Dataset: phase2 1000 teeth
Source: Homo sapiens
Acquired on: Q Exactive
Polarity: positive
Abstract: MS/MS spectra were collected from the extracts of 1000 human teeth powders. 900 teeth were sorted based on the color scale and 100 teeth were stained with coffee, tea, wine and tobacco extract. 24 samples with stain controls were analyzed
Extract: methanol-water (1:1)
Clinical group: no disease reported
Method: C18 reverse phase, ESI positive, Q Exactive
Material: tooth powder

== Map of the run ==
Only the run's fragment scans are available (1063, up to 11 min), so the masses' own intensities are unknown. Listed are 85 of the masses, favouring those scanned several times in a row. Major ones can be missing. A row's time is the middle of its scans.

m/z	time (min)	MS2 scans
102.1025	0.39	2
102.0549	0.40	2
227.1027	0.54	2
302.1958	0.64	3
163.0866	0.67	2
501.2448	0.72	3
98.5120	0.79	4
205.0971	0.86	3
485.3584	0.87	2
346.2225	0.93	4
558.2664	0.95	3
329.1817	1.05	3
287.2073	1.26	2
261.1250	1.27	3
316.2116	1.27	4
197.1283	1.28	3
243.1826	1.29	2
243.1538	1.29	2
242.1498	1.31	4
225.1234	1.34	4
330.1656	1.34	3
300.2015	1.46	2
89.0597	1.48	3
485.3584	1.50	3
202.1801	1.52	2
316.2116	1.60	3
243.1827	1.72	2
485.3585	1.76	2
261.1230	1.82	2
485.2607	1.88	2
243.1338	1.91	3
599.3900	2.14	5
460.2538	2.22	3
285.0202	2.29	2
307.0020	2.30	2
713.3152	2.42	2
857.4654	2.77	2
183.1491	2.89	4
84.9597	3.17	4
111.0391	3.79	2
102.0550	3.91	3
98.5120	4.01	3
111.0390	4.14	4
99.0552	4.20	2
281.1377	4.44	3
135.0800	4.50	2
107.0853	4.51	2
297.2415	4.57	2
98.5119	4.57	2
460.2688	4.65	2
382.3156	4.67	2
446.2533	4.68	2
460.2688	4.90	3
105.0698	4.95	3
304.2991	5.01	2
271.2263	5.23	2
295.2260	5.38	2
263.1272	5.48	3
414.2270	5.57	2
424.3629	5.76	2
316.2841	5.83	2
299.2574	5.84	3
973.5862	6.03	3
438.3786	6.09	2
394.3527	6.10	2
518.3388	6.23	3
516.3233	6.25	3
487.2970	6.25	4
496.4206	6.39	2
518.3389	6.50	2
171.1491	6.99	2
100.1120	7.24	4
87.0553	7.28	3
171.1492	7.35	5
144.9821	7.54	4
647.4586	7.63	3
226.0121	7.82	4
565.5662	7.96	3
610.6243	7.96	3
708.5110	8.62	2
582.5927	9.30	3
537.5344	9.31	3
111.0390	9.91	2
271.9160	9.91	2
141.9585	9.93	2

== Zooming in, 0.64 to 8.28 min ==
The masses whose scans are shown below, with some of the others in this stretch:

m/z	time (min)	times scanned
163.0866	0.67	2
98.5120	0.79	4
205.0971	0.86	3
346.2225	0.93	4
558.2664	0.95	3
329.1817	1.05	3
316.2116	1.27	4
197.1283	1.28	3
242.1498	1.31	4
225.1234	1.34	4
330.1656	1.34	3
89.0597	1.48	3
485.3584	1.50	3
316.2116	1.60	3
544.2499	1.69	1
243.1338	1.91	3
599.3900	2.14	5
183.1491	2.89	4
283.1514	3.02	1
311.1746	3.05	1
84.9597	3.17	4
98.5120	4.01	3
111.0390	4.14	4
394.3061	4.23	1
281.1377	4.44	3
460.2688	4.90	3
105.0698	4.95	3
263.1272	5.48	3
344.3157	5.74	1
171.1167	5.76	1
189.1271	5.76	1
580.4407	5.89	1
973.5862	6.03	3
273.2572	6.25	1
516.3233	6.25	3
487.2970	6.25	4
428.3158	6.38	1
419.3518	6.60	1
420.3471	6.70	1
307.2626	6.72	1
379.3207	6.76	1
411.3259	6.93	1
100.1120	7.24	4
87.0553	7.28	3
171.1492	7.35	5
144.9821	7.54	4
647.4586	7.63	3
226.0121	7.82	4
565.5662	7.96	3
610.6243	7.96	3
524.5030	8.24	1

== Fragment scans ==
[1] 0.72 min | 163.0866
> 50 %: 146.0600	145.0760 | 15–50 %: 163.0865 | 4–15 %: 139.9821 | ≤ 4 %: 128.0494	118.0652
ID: Ion formula C9H11N2O+; adduct and structure open.
Assigned peaks: 163.0865 precursor; 146.0600 C9H8NO+; 145.0760 C9H9N2+

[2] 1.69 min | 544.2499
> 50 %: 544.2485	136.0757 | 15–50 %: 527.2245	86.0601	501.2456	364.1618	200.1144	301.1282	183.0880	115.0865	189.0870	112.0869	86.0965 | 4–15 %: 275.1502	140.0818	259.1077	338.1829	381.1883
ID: Likely formula C25H33N7O7 ([M+H]+, ion C25H34N7O7+).
Assigned peaks: 544.2485 precursor; 527.2245 C25H31N6O7+; 501.2456 C24H33N6O6+; 381.1883 C16H25N6O5+; 364.1618 C16H22N5O5+; 338.1829 C15H24N5O4+; 275.1502 C14H19N4O2+; 259.1077 C14H15N2O3+; 200.1144 C7H14N5O2+; 189.0870 C7H13N2O4+; 183.0880 C7H11N4O2+; 140.0818 C6H10N3O+; 136.0757 C8H10NO+; 115.0865 C5H11N2O+; 112.0869 C5H10N3+; 86.0965 C5H12N+; 86.0601 C4H8NO+
Ranked candidates for C25H33N7O7 [M+H]+: N=C(N)NCCCC(NC(N)=O)C(=O)NC(Cc1ccc(O)cc1)C(=O)NC(Cc1ccc(O)cc1)C(=O)O (in silico) (0.15); something else (0.85)

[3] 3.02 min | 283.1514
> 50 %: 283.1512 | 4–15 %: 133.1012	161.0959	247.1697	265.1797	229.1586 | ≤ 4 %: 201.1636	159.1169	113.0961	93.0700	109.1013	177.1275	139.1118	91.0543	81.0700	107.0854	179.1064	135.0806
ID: Ion formula C13H24NaO5+; adduct and structure open. Another ion of the same compound would help confirm this.
Assigned peaks: 283.1512 precursor; 179.1064 C11H15O2+; 177.1275 C12H17O+; 161.0959 C11H13O+; 159.1169 C12H15+; 139.1118 C9H15O+; 135.0806 C9H11O+; 133.1012 C10H13+; 113.0961 C7H13O+; 109.1013 C8H13+; 107.0854 C8H11+; 93.0700 C7H9+; 91.0543 C7H7+; 81.0700 C6H9+

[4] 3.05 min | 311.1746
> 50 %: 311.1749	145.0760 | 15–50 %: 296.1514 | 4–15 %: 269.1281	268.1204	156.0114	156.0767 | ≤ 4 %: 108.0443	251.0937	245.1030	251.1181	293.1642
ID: Ion C19H23N2O2+; neutral C19H22N2O2, RDBE 10; structure open.
Assigned peaks: 311.1749 precursor; 296.1514 C18H20N2O2+•; 269.1281 C16H17N2O2+; 145.0760 C9H9N2+; 108.0443 C6H6NO+

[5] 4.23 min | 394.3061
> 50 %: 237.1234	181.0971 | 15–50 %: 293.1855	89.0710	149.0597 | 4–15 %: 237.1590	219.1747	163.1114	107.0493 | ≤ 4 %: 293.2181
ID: Ion formula probably C22H40N3O3+.
Assigned peaks: 293.1855 C16H25N2O3+; 237.1590 C13H21N2O2+; 237.1234 C12H17N2O3+; 219.1747 C15H23O+; 181.0971 C9H13N2O2+; 163.1114 C11H15O+; 149.0597 C9H9O2+; 107.0493 C7H7O+; 89.0710 C3H9N2O+

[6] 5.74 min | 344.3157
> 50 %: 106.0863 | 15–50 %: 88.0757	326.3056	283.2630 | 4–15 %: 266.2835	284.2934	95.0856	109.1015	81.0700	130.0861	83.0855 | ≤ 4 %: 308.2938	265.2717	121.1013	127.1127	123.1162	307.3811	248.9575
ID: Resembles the [M+H]+ spectrum of Lauryl diethanolamide (CCCCCCCCCCCC(=O)N(CCO)CCO, m/z 288.2533); the precursor differs by +C4H8. (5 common, 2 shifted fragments) That gives C20H41NO3 ([M+H]+). Treat the relationship as a lead only.
Assigned peaks: 326.3056 C20H40NO2+; 283.2630 C18H35O2+; 109.1015 C8H13+; 106.0863 C4H12NO2+; 95.0856 C7H11+; 88.0757 C4H10NO+; 81.0700 C6H9+

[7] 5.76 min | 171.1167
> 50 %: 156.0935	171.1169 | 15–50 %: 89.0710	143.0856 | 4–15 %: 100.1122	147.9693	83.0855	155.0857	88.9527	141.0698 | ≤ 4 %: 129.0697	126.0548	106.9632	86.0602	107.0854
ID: Ion formula C13H15+; adduct and structure open.
Assigned peaks: 171.1169 precursor; 156.0935 C12H12+•; 155.0857 C12H11+; 143.0856 C11H11+; 141.0698 C11H9+; 83.0855 C6H11+

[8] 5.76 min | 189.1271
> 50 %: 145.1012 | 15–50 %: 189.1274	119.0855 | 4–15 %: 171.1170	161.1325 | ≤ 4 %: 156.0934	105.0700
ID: Ion formula C13H17O+; adduct and structure open.
Assigned peaks: 189.1274 precursor; 171.1170 C13H15+; 161.1325 C12H17+; 145.1012 C11H13+; 119.0855 C9H11+

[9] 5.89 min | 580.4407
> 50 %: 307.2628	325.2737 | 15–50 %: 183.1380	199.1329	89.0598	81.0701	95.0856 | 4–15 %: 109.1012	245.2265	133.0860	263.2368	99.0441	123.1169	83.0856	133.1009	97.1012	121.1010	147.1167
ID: Likely formula C30H58O9 ([M+NH4]+, ion C30H62NO9+).
Assigned peaks: 307.2628 C20H35O2+; 263.2368 C18H31O+; 245.2265 C18H29+; 199.1329 C11H19O3+; 183.1380 C11H19O2+; 147.1167 C11H15+; 133.1009 C10H13+; 133.0860 C6H13O3+; 123.1169 C9H15+; 121.1010 C9H13+; 109.1012 C8H13+; 99.0441 C5H7O2+; 97.1012 C7H13+; 95.0856 C7H11+; 89.0598 C4H9O2+; 83.0856 C6H11+; 81.0701 C6H9+
Ranked candidates for C30H58O9 [M+NH4]+: CCCCCCC(O)CC=CCCCCCCCC(=O)OCCOCCOCCOCCOCCOCCO (in silico) (0.09); CCCCCCCCC1OC1CCCCCCCC(=O)OCCOCCOCCOCCOCCOCCO (in silico) (0.03); something else (0.88)

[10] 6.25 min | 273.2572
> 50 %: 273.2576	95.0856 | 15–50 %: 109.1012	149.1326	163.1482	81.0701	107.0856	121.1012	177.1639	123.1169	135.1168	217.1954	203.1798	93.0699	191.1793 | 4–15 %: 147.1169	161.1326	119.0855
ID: Ion formula C20H33+; adduct and structure open.
Assigned peaks: 273.2576 precursor; 217.1954 C16H25+; 203.1798 C15H23+; 191.1793 C14H23+; 177.1639 C13H21+; 163.1482 C12H19+; 161.1326 C12H17+; 149.1326 C11H17+; 147.1169 C11H15+; 135.1168 C10H15+; 123.1169 C9H15+; 121.1012 C9H13+; 119.0855 C9H11+; 109.1012 C8H13+; 107.0856 C8H11+; 95.0856 C7H11+; 93.0699 C7H9+; 81.0701 C6H9+

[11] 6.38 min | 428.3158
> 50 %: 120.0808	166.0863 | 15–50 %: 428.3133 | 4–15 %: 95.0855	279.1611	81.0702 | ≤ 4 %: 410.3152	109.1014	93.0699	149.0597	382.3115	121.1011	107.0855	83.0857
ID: [M+H]+ of FA 18:2 amide of phenylalanine, C27H41NO3; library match, given at the level the spectrum supports.
Assigned peaks: 428.3133 precursor; 382.3115 C26H40NO+; 166.0863 C9H12NO2+; 149.0597 C9H9O2+; 121.1011 C9H13+; 120.0808 C8H10N+; 109.1014 C8H13+; 107.0855 C8H11+; 95.0855 C7H11+; 93.0699 C7H9+; 83.0857 C6H11+; 81.0702 C6H9+

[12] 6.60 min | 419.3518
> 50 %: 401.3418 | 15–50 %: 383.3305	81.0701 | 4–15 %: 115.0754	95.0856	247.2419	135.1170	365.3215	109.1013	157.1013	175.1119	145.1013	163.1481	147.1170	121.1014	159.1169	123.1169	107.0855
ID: Likely formula C27H46O3 ([M+H]+, ion C27H47O3+).
Assigned peaks: 401.3418 C27H45O2+; 383.3305 C27H43O+; 365.3215 C27H41+; 247.2419 C18H31+; 175.1119 C12H15O+; 163.1481 C12H19+; 159.1169 C12H15+; 157.1013 C12H13+; 147.1170 C11H15+; 145.1013 C11H13+; 135.1170 C10H15+; 123.1169 C9H15+; 121.1014 C9H13+; 115.0754 C6H11O2+; 109.1013 C8H13+; 107.0855 C8H11+; 95.0856 C7H11+; 81.0701 C6H9+

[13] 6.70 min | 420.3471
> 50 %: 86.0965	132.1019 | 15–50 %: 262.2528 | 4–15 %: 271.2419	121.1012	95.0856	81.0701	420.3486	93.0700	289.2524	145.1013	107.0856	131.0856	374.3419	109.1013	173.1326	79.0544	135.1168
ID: Likely formula C26H45NO3 ([M+H]+, ion C26H46NO3+).
Assigned peaks: 420.3486 precursor; 374.3419 C25H44NO+; 289.2524 C20H33O+; 271.2419 C20H31+; 262.2528 C18H32N+; 173.1326 C13H17+; 145.1013 C11H13+; 135.1168 C10H15+; 132.1019 C6H14NO2+; 131.0856 C10H11+; 121.1012 C9H13+; 109.1013 C8H13+; 107.0856 C8H11+; 95.0856 C7H11+; 93.0700 C7H9+; 86.0965 C5H12N+; 81.0701 C6H9+; 79.0544 C6H7+

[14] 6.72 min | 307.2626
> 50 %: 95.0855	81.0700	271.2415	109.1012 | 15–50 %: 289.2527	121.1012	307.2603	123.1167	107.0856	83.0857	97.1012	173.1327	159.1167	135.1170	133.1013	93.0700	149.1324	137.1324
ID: Likely formula C20H34O2 ([M+H]+, ion C20H35O2+).
Assigned peaks: 307.2603 precursor; 289.2527 C20H33O+; 271.2415 C20H31+; 159.1167 C12H15+; 149.1324 C11H17+; 137.1324 C10H17+; 135.1170 C10H15+; 133.1013 C10H13+; 123.1167 C9H15+; 121.1012 C9H13+; 109.1012 C8H13+; 107.0856 C8H11+; 97.1012 C7H13+; 95.0855 C7H11+; 93.0700 C7H9+; 83.0857 C6H11+; 81.0700 C6H9+

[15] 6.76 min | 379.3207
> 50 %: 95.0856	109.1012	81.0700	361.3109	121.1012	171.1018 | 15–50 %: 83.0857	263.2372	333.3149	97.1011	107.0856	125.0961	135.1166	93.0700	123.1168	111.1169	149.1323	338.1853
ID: Ion formula C24H43O3+; adduct and structure open.
Assigned peaks: 361.3109 C24H41O2+; 333.3149 C23H41O+; 263.2372 C18H31O+; 171.1018 C9H15O3+; 149.1323 C11H17+; 135.1166 C10H15+; 125.0961 C8H13O+; 123.1168 C9H15+; 121.1012 C9H13+; 111.1169 C8H15+; 109.1012 C8H13+; 107.0856 C8H11+; 97.1011 C7H13+; 95.0856 C7H11+; 93.0700 C7H9+; 83.0857 C6H11+; 81.0700 C6H9+

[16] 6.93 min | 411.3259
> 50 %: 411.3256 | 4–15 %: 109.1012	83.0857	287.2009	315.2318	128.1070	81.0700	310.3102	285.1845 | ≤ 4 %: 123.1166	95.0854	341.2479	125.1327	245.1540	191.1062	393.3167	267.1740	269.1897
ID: Likely formula C28H42O2 ([M+H]+, ion C28H43O2+).
Assigned peaks: 411.3256 precursor; 393.3167 C28H41O+; 341.2479 C23H33O2+; 315.2318 C21H31O2+; 287.2009 C19H27O2+; 285.1845 C19H25O2+; 269.1897 C19H25O+; 267.1740 C19H23O+; 245.1540 C16H21O2+; 191.1062 C12H15O2+; 125.1327 C9H17+; 123.1166 C9H15+; 109.1012 C8H13+; 95.0854 C7H11+; 83.0857 C6H11+; 81.0700 C6H9+
Ranked candidates for C28H42O2 [M+H]+: CC(C)C(C)C=CC(C)C1CCC2=C3C(=O)C=C4CC(O)CCC4(C)C3CCC21C (0.22); CC(C)C(C)C=CC(C)C1CCC2C3=CC=C4CC(O)CCC4(C)C3C(=O)CC21C (0.03); something else (0.75)

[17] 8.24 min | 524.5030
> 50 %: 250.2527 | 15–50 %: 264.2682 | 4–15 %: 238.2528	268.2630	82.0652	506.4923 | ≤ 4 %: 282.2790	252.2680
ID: Level 3: Cer 33:1;O2 | C33H65NO3 | [M+H]+.
Assigned peaks: 506.4923 C33H64NO2+; 268.2630 C17H34NO+; 264.2682 C18H34N+; 250.2527 C17H32N+; 238.2528 C16H32N+; 82.0652 C5H8N+

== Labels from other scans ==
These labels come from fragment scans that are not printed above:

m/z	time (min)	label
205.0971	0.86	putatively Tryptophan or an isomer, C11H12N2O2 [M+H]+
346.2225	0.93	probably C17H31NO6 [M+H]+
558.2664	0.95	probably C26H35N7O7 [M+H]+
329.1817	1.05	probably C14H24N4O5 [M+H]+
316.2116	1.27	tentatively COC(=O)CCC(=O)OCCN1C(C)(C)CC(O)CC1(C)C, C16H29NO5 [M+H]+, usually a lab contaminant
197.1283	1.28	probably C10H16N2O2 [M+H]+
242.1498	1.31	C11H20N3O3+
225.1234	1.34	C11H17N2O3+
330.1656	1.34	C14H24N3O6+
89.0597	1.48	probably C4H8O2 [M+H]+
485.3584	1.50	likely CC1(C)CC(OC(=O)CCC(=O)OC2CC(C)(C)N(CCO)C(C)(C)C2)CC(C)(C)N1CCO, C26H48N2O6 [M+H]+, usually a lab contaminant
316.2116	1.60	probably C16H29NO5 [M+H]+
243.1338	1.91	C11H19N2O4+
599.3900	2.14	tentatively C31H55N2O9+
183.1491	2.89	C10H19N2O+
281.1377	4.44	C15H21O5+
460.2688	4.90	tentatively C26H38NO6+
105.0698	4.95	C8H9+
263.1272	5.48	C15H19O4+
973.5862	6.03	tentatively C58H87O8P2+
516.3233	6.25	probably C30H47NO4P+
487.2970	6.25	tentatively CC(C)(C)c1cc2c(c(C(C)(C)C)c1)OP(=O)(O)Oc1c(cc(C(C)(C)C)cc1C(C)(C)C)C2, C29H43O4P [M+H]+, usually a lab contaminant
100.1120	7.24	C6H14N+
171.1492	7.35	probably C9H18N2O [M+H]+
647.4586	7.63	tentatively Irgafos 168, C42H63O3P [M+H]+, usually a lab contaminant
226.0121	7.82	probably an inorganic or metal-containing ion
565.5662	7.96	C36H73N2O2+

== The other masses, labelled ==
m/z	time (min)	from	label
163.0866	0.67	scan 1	C9H11N2O+
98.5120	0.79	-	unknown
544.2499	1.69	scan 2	probably C25H33N7O7 [M+H]+
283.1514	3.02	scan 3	probably C13H24NaO5+
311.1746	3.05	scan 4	C19H23N2O2+
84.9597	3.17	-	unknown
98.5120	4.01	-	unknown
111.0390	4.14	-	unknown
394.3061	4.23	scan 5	tentatively C22H40N3O3+
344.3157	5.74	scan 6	probably C20H41NO3 [M+H]+
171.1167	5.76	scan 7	C13H15+
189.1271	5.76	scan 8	C13H17O+
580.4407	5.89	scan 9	probably C30H58O9 [M+NH4]+
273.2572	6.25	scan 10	C20H33+
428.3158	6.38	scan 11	putatively FA 18:2 amide of phenylalanine, C27H41NO3 [M+H]+
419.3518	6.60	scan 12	probably C27H46O3 [M+H]+
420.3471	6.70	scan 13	probably C26H45NO3 [M+H]+
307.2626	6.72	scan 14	probably C20H34O2 [M+H]+
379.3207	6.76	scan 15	C24H43O3+
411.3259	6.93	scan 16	probably C28H42O2 [M+H]+
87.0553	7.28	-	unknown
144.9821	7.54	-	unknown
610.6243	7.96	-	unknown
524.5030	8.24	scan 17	Cer 33:1;O2, C33H65NO3 [M+H]+